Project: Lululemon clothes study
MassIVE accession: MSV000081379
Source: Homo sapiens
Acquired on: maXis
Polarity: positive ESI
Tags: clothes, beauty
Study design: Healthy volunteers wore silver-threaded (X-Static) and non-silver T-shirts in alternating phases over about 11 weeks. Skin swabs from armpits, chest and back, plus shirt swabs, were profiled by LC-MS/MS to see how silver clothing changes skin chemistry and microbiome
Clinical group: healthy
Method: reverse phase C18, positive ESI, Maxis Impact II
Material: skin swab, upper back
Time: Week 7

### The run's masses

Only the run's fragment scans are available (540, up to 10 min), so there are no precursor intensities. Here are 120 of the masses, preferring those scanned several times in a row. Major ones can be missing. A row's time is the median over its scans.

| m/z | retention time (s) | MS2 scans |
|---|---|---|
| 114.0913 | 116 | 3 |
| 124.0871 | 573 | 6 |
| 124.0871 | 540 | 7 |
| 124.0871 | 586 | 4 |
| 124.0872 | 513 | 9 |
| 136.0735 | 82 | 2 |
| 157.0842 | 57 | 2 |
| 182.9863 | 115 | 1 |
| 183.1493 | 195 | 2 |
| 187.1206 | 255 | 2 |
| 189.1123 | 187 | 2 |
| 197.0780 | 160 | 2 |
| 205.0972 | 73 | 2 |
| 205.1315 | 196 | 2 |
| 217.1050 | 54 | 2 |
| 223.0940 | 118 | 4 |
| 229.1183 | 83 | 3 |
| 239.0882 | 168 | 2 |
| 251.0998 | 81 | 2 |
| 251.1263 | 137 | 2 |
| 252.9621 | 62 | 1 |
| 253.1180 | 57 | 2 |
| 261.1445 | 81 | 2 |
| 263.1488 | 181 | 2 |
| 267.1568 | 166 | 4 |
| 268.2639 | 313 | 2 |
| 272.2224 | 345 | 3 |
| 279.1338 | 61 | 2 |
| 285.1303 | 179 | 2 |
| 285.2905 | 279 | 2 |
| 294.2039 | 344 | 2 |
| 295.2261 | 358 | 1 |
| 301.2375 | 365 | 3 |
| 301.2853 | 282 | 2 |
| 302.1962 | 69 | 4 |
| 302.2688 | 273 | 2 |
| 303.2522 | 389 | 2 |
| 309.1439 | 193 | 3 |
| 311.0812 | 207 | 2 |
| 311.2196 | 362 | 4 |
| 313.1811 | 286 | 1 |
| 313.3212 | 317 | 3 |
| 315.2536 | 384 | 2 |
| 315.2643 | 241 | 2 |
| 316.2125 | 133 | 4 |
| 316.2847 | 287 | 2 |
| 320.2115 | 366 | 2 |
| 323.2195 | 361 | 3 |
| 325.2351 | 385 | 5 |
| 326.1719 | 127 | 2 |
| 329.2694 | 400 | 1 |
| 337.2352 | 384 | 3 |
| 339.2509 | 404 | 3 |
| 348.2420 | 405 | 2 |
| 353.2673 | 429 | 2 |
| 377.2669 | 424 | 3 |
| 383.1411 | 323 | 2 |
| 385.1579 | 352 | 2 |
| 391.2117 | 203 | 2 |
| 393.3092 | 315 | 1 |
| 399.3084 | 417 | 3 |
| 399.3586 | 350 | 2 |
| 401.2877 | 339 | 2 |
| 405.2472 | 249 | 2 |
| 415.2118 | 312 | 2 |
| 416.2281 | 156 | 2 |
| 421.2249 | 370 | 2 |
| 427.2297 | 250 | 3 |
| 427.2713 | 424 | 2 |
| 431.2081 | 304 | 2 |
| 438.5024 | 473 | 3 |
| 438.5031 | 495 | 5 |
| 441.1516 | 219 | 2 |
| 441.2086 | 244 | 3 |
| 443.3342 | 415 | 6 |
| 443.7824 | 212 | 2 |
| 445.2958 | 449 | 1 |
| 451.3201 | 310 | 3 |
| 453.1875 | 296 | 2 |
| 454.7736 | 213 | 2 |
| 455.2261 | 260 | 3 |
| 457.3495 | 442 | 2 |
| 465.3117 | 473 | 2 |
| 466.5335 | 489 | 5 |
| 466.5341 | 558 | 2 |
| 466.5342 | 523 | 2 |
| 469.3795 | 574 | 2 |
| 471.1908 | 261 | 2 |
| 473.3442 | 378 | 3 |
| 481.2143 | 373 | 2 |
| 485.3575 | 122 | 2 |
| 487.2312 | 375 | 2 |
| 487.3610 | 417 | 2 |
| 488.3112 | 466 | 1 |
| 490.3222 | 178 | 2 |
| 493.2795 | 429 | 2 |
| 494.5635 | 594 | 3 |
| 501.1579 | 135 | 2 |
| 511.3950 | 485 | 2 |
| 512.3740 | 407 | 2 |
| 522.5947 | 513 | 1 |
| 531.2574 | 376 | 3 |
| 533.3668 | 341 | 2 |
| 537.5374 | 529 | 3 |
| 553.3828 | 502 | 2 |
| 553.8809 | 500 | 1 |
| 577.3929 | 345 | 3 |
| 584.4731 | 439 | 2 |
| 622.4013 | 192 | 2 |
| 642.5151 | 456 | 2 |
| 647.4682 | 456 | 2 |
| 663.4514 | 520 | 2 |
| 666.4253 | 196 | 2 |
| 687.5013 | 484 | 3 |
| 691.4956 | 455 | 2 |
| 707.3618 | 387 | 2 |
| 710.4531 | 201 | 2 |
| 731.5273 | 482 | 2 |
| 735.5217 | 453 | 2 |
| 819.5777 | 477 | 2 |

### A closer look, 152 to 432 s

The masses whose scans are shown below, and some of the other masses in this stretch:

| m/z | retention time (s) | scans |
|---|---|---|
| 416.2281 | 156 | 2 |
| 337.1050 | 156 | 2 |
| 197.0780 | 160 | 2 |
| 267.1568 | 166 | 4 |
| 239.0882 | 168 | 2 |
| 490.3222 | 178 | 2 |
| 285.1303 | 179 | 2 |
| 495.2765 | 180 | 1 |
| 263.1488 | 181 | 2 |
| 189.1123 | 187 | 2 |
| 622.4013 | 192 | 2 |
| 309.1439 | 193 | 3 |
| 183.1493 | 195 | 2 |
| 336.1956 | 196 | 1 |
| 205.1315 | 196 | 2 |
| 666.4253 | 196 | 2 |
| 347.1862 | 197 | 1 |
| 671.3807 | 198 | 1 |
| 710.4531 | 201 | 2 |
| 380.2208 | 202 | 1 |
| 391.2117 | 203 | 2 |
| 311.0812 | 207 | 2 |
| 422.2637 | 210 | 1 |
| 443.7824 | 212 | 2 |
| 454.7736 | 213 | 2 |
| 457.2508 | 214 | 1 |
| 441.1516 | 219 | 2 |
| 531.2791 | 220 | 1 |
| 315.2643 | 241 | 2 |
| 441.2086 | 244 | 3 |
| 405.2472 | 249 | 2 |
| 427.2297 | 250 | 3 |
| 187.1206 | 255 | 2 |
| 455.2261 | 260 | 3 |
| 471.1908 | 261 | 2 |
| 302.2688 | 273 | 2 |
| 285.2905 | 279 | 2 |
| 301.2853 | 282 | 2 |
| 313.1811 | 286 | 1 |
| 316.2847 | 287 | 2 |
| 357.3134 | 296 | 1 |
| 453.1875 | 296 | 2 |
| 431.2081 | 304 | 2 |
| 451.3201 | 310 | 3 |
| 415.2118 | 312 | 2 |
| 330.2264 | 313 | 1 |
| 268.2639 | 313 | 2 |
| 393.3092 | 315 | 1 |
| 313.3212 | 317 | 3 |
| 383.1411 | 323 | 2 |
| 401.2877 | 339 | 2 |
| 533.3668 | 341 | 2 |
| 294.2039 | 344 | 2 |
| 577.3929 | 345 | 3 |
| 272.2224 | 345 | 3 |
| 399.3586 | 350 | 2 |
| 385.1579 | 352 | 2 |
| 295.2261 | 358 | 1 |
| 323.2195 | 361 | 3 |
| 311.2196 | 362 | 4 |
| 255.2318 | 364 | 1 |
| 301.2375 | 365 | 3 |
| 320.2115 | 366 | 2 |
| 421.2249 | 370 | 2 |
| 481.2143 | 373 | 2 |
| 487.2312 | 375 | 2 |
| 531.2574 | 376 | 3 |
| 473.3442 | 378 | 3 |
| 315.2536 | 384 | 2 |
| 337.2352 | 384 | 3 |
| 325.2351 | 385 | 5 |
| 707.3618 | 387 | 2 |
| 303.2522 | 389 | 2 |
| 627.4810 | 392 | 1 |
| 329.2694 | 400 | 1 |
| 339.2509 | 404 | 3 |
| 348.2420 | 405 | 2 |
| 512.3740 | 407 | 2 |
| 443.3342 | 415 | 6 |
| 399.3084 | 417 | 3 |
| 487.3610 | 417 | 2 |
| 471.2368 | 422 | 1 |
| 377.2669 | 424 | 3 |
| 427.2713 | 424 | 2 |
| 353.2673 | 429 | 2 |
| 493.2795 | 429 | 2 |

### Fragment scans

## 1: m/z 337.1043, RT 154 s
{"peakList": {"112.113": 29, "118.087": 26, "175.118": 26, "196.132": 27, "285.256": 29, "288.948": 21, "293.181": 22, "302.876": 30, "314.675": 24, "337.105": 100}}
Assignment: Best ion formula, uncertain: C18H18NaO5+. Another ion of the same compound would help confirm this. Much of the strong signal is not assigned to this ion.

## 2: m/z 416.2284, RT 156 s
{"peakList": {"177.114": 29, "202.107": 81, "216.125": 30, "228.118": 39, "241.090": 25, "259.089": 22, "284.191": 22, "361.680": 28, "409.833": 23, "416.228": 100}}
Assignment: The ion is C20H34NO8+. This scan alone may not settle the call.

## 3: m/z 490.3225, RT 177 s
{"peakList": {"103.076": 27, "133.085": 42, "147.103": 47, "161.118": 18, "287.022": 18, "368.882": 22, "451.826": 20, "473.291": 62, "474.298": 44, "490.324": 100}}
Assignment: [M+NH4]+ of C21H44O11, probably COCCOCCOCCOCCOCCOCCOCCOCCOCCOCCO.

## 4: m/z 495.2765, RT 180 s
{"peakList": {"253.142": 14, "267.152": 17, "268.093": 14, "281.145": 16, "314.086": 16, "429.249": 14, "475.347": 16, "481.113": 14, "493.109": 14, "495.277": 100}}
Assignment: Comes out with scan 3, and the two masses fit one molecule, C21H44O11, as [M+NH4]+ there and [M+Na]+ here. So this ion is probably C21H44NaO11+.

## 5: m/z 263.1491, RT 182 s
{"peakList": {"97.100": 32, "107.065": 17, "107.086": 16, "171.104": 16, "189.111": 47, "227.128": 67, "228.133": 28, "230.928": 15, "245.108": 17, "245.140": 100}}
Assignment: C12H23O6+; most likely C12H22O6 as [M+H]+. No structure assigned. (p = 0.94) Likely class: Hydroxy acids and derivatives.

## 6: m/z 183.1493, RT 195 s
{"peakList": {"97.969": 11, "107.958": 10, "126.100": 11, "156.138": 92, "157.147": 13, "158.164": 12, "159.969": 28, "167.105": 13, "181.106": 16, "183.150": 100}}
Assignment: The ion is C10H19N2O+. This scan alone may not settle the call.

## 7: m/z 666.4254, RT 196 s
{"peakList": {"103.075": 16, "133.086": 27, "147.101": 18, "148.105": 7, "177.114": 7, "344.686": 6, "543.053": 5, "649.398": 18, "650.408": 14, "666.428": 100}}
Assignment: Fragments: 147.101 C7H15O3+, 133.086 C6H13O3+. Best ion formula, uncertain: C29H64NO15+. (p = 0.88)

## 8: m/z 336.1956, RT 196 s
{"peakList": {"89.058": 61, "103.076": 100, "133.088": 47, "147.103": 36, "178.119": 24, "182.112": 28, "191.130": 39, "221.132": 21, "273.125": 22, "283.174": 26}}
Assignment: Small ions: 89.058 C4H9O2+.

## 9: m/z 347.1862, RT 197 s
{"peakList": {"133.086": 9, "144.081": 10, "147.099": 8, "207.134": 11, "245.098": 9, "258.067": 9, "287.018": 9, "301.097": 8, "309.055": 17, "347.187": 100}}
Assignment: Not annotated.

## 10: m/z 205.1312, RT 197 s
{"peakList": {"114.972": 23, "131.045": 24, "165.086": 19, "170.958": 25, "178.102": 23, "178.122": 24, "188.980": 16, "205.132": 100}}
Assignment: Best ion formula, uncertain: C10H18N2NaO+. This scan alone may not settle the call.

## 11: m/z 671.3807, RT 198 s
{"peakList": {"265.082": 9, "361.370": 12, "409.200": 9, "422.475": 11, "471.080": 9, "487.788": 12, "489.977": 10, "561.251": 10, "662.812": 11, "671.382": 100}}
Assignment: Best ion formula, uncertain: C29H60NaO15+. Another ion of the same compound would help confirm this.

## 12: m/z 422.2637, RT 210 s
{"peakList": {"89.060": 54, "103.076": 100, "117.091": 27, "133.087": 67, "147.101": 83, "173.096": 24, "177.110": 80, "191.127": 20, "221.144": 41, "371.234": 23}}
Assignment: Ranked ion formulas (unconfirmed): C20H41NO6P+ 0.20. Small ions: 89.060 C4H9O2+.

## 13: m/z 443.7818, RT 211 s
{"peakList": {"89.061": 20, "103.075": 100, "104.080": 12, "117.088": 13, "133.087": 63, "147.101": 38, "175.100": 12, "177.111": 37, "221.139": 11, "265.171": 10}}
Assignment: Small ions: 89.061 C4H9O2+.

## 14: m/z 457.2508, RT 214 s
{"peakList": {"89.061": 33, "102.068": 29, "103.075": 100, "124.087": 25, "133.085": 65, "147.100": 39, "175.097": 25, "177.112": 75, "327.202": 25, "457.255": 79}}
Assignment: Small ions: 89.061 C4H9O2+.

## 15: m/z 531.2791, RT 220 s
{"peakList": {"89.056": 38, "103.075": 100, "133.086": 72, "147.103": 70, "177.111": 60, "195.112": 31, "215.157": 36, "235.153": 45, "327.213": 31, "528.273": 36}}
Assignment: Best ion formula, uncertain: C26H43O11+. (p = 0.57)

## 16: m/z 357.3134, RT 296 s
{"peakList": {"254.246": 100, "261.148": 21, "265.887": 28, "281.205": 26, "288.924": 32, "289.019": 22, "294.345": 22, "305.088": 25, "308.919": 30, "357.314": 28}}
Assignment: Best ion formula, uncertain: C20H41N2O3+. This scan alone may not settle the call. Much of the strong signal is not assigned to this ion.

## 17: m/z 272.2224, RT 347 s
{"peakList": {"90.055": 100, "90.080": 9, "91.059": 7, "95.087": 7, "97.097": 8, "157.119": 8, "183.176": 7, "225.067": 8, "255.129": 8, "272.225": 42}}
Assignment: C15H30NO3+; most likely C15H29NO3 as [M+H]+. No structure assigned. (p = 0.93) Likely class: Carboxylic acids and derivatives.

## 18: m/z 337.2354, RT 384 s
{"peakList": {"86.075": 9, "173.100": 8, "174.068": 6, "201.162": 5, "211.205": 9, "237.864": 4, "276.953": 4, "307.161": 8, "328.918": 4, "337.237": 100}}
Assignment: The ion is C18H34NaO4+. Another ion of the same compound would help confirm this.

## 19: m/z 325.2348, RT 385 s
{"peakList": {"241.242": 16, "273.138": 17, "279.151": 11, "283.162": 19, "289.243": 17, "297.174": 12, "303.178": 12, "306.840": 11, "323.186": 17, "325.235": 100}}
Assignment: The ion is C17H34NaO4+. Another ion of the same compound would help confirm this.

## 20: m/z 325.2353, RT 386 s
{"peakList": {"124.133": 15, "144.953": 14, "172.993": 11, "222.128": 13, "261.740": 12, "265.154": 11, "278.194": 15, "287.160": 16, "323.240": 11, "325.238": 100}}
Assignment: The ion is C17H34NaO4+. Another ion of the same compound would help confirm this. Much of the strong signal is not assigned to this ion.

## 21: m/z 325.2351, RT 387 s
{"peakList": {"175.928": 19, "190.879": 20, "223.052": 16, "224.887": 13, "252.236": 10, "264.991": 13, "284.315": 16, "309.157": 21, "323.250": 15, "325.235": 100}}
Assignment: The ion is C17H34NaO4+. Another ion of the same compound would help confirm this.

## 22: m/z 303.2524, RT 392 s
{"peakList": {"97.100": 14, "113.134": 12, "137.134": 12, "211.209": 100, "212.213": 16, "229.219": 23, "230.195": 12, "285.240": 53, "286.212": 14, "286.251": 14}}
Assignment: Peaks explained: 285.240 C17H33O3+, 113.134 C8H17+, 97.100 C7H13+. A weak lead: MG 14:0, C17H34O4, [M+H]+. Much of the strong signal is not assigned to this ion.

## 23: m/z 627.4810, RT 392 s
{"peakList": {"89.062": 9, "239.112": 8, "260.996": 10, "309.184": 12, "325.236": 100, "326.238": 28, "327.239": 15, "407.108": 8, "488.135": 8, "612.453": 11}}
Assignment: Comes out with scan 22, and together they fit one molecule, C17H34O4, as [M+H]+ there and [2M+Na]+ here. A weak lead: MG 14:0, C17H34O4, [2M+Na]+. Another ion of the same compound would help confirm this. (p = 0.51)

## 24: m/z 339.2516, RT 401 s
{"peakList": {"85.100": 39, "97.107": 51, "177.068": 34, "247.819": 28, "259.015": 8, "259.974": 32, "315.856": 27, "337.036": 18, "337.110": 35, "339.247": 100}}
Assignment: Best ion formula, uncertain: C18H36NaO4+. Another ion of the same compound would help confirm this.

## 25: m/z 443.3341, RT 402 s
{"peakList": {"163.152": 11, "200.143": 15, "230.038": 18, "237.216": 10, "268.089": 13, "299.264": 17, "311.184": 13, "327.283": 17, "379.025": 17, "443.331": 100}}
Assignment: Best ion formula, uncertain: C23H48NaO6+. Another ion of the same compound would help confirm this.

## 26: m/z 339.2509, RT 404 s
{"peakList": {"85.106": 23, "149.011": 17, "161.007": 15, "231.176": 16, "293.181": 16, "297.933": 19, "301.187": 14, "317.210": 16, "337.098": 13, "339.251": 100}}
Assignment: The ion is C18H36NaO4+. Another ion of the same compound would help confirm this. Much of the strong signal is not assigned to this ion.

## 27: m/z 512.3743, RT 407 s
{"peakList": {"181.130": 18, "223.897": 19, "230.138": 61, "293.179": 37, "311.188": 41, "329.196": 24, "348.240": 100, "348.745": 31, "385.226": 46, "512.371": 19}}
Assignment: Unassigned.

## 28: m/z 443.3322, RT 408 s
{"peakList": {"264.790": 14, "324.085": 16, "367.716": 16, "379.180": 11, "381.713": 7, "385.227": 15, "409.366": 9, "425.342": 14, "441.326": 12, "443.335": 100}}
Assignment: Best ion formula, uncertain: C23H48NaO6+. Another ion of the same compound would help confirm this.

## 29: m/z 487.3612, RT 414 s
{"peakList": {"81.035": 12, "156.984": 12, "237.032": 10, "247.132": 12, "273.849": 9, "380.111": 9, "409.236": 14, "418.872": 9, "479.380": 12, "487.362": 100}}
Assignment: The ion is C25H52NaO7+. Another ion of the same compound would help confirm this.

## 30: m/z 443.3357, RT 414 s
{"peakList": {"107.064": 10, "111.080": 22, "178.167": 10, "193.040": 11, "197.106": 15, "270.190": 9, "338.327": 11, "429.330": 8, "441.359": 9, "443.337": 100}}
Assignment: Best ion formula, uncertain: C23H48NaO6+. Another ion of the same compound would help confirm this.

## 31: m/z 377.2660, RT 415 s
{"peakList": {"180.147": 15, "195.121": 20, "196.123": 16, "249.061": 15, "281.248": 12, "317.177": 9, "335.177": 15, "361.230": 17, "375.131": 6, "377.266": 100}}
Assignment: The ion is C21H38NaO4+. Another ion of the same compound would help confirm this.

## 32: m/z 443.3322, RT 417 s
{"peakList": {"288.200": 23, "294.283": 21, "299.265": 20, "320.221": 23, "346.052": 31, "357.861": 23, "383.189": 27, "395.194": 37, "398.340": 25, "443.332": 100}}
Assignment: Best ion formula, uncertain: C23H48NaO6+. Another ion of the same compound would help confirm this. Much of the strong signal is not assigned to this ion.

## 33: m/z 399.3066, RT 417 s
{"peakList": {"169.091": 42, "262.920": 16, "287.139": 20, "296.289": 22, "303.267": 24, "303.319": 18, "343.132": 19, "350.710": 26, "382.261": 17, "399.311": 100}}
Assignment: The ion is C21H44NaO5+. Another ion of the same compound would help confirm this.

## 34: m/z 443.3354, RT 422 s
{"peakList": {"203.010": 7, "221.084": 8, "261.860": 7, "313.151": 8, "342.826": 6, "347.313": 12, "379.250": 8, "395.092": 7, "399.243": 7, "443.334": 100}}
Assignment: Best ion formula, uncertain: C23H48NaO6+. Another ion of the same compound would help confirm this.

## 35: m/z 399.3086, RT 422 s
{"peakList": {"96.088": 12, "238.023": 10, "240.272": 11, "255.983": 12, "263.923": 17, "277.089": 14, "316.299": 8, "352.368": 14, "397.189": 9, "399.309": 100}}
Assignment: Best ion formula, uncertain: C21H44NaO5+. Another ion of the same compound would help confirm this.

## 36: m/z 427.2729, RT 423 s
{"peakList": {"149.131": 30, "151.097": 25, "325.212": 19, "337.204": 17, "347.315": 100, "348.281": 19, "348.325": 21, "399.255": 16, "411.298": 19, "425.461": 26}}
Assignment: The ion is C20H43O7S+. This scan alone may not settle the call. Much of the strong signal is not assigned to this ion.

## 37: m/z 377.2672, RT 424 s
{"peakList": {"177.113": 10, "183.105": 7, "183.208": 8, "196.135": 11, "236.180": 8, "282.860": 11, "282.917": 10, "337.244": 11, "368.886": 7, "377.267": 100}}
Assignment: The ion is C21H38NaO4+. Another ion of the same compound would help confirm this.

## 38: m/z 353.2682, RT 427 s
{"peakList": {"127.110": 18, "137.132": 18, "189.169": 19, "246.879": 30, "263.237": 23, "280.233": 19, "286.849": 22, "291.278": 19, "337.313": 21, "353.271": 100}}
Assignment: Best ion formula, uncertain: C19H38NaO4+. Another ion of the same compound would help confirm this.

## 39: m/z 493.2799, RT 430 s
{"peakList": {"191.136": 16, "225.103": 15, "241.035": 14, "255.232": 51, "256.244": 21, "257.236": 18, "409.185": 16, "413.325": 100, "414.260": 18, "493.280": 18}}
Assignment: [M+Na]+ of C22H46O8S; a weak lead is CCCCCCCCCCCCCCOCCOCCOCCOCCOS(=O)(=O)O or something close to it. Another ion of the same compound would help confirm this. (p = 0.54)

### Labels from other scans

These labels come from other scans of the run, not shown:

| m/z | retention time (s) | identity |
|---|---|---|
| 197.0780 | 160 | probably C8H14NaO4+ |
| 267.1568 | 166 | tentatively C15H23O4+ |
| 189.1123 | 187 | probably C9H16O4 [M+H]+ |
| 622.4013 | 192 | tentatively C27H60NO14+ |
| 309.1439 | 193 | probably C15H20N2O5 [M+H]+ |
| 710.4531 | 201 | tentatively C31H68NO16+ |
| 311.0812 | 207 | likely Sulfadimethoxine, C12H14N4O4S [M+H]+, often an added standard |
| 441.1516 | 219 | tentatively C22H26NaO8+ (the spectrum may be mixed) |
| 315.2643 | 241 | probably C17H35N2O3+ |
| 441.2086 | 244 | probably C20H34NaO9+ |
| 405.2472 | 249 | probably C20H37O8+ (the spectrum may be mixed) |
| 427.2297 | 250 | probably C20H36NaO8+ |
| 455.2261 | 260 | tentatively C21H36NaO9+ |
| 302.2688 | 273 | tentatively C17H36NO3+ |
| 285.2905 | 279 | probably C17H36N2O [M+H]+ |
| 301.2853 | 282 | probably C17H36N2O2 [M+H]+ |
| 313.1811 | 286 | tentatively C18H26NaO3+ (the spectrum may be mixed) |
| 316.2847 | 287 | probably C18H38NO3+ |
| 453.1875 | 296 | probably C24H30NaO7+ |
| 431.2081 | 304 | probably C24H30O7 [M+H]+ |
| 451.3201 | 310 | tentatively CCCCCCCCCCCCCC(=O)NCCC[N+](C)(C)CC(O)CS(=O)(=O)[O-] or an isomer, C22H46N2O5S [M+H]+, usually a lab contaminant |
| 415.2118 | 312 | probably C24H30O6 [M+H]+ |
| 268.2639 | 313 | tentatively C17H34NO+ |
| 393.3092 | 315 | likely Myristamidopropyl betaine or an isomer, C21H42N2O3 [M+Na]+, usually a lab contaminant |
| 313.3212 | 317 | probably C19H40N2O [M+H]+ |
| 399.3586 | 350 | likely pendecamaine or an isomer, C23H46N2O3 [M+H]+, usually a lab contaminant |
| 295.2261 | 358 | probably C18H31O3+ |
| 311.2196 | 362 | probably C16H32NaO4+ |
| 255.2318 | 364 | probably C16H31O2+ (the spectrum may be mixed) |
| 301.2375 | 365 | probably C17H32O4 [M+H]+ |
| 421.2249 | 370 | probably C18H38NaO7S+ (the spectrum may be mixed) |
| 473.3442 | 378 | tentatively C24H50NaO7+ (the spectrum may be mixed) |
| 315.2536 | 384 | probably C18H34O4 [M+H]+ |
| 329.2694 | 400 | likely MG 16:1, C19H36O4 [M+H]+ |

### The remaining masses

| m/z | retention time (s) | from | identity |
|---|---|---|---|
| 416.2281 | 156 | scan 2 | probably C20H34NO8+ |
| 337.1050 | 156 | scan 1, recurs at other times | tentatively C18H18NaO5+ (the spectrum may be mixed) (perhaps background, or a peak's tail) |
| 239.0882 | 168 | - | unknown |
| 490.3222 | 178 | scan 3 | likely COCCOCCOCCOCCOCCOCCOCCOCCOCCOCCO, C21H44O11 [M+NH4]+, usually a lab contaminant |
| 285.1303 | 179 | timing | probably [M+Na]+ of the molecule that gives 263.1488 (C12H22O6) |
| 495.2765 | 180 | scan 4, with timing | probably [M+Na]+ of the molecule that gives 490.3222 (likely COCCOCCOCCOCCOCCOCCOCCOCCOCCOCCO), usually a lab contaminant |
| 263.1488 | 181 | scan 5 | probably C12H22O6 [M+H]+ |
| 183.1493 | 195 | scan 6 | probably C10H19N2O+ |
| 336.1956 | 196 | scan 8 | unknown |
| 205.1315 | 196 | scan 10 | tentatively C10H18N2NaO+ |
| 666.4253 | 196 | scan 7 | tentatively C29H64NO15+ |
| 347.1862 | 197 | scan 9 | unknown |
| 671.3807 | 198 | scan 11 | tentatively C29H60NaO15+ |
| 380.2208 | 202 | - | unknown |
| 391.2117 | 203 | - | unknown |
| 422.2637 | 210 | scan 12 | unknown |
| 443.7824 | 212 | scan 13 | unknown |
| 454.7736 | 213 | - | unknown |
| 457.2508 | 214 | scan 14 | unknown |
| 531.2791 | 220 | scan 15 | tentatively C26H43O11+ |
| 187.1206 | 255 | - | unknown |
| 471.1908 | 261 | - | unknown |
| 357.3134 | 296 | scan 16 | tentatively C20H41N2O3+ (the spectrum may be mixed) |
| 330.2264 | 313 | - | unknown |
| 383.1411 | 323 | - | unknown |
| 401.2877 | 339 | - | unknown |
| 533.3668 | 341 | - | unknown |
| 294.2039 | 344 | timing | probably [M+Na]+ of the molecule that gives 272.2224 (C15H29NO3) |
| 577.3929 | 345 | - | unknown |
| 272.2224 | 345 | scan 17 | probably C15H29NO3 [M+H]+ |
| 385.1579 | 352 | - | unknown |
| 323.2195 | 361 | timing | probably [M+Na]+ of the molecule that gives 301.2375 (C17H32O4) |
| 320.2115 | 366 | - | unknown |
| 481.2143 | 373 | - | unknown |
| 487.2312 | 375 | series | probably an ethoxylated polymer, one of a series with steps of C2H4O |
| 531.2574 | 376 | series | probably an ethoxylated polymer, one of a series with steps of C2H4O |
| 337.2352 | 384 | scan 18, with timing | probably [M+Na]+ of the molecule that gives 315.2536 (C18H34O4) |
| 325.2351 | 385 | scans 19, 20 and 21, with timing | probably [M+Na]+ of the molecule that gives 303.2522 (tentatively MG 14:0) |
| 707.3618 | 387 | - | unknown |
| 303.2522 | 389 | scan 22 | tentatively MG 14:0, C17H34O4 [M+H]+ (the spectrum may be mixed) |
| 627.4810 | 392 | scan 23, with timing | probably [2M+Na]+ of the molecule that gives 303.2522 (tentatively MG 14:0) |
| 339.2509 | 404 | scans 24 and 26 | tentatively C18H36NaO4+ |
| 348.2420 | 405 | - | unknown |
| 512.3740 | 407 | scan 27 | unknown |
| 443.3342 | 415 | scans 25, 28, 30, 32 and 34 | tentatively C23H48NaO6+, in a PEG-type series, so probably a contaminant |
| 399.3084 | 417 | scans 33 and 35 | probably C21H44NaO5+, in a PEG-type series, so probably a contaminant |
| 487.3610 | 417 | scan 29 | probably C25H52NaO7+, in a PEG-type series, so probably a contaminant |
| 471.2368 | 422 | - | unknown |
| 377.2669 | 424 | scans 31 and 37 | probably C21H38NaO4+ |
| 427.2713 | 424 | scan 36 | probably C20H43O7S+ (the spectrum may be mixed) |
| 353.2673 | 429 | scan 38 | tentatively C19H38NaO4+ |
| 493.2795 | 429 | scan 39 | tentatively CCCCCCCCCCCCCCOCCOCCOCCOCCOS(=O)(=O)O or an isomer, C22H46O8S [M+Na]+, usually a lab contaminant |

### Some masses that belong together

- At 178 s, 2 masses probably come from one molecule, likely COCCOCCOCCOCCOCCOCCOCCOCCOCCOCCO (C21H44O11), usually a lab contaminant: 490.3222 [M+NH4]+ and 495.2765 [M+Na]+.
- At 181 s, 2 masses probably come from one molecule, C12H22O6: 263.1488 [M+H]+ and 285.1303 [M+Na]+.
- At 345 s, 2 masses probably come from one molecule, C15H29NO3: 272.2224 [M+H]+ and 294.2039 [M+Na]+.
- At 365 s, 2 masses probably come from one molecule, C17H32O4: 301.2375 [M+H]+ and 323.2195 [M+Na]+.
- At 384 s, 2 masses probably come from one molecule, C18H34O4: 315.2536 [M+H]+ and 337.2352 [M+Na]+.
- At 389 s, 3 masses probably come from one molecule, tentatively MG 14:0 (C17H34O4): 303.2522 [M+H]+, 325.2351 [M+Na]+ and 627.4810 [2M+Na]+.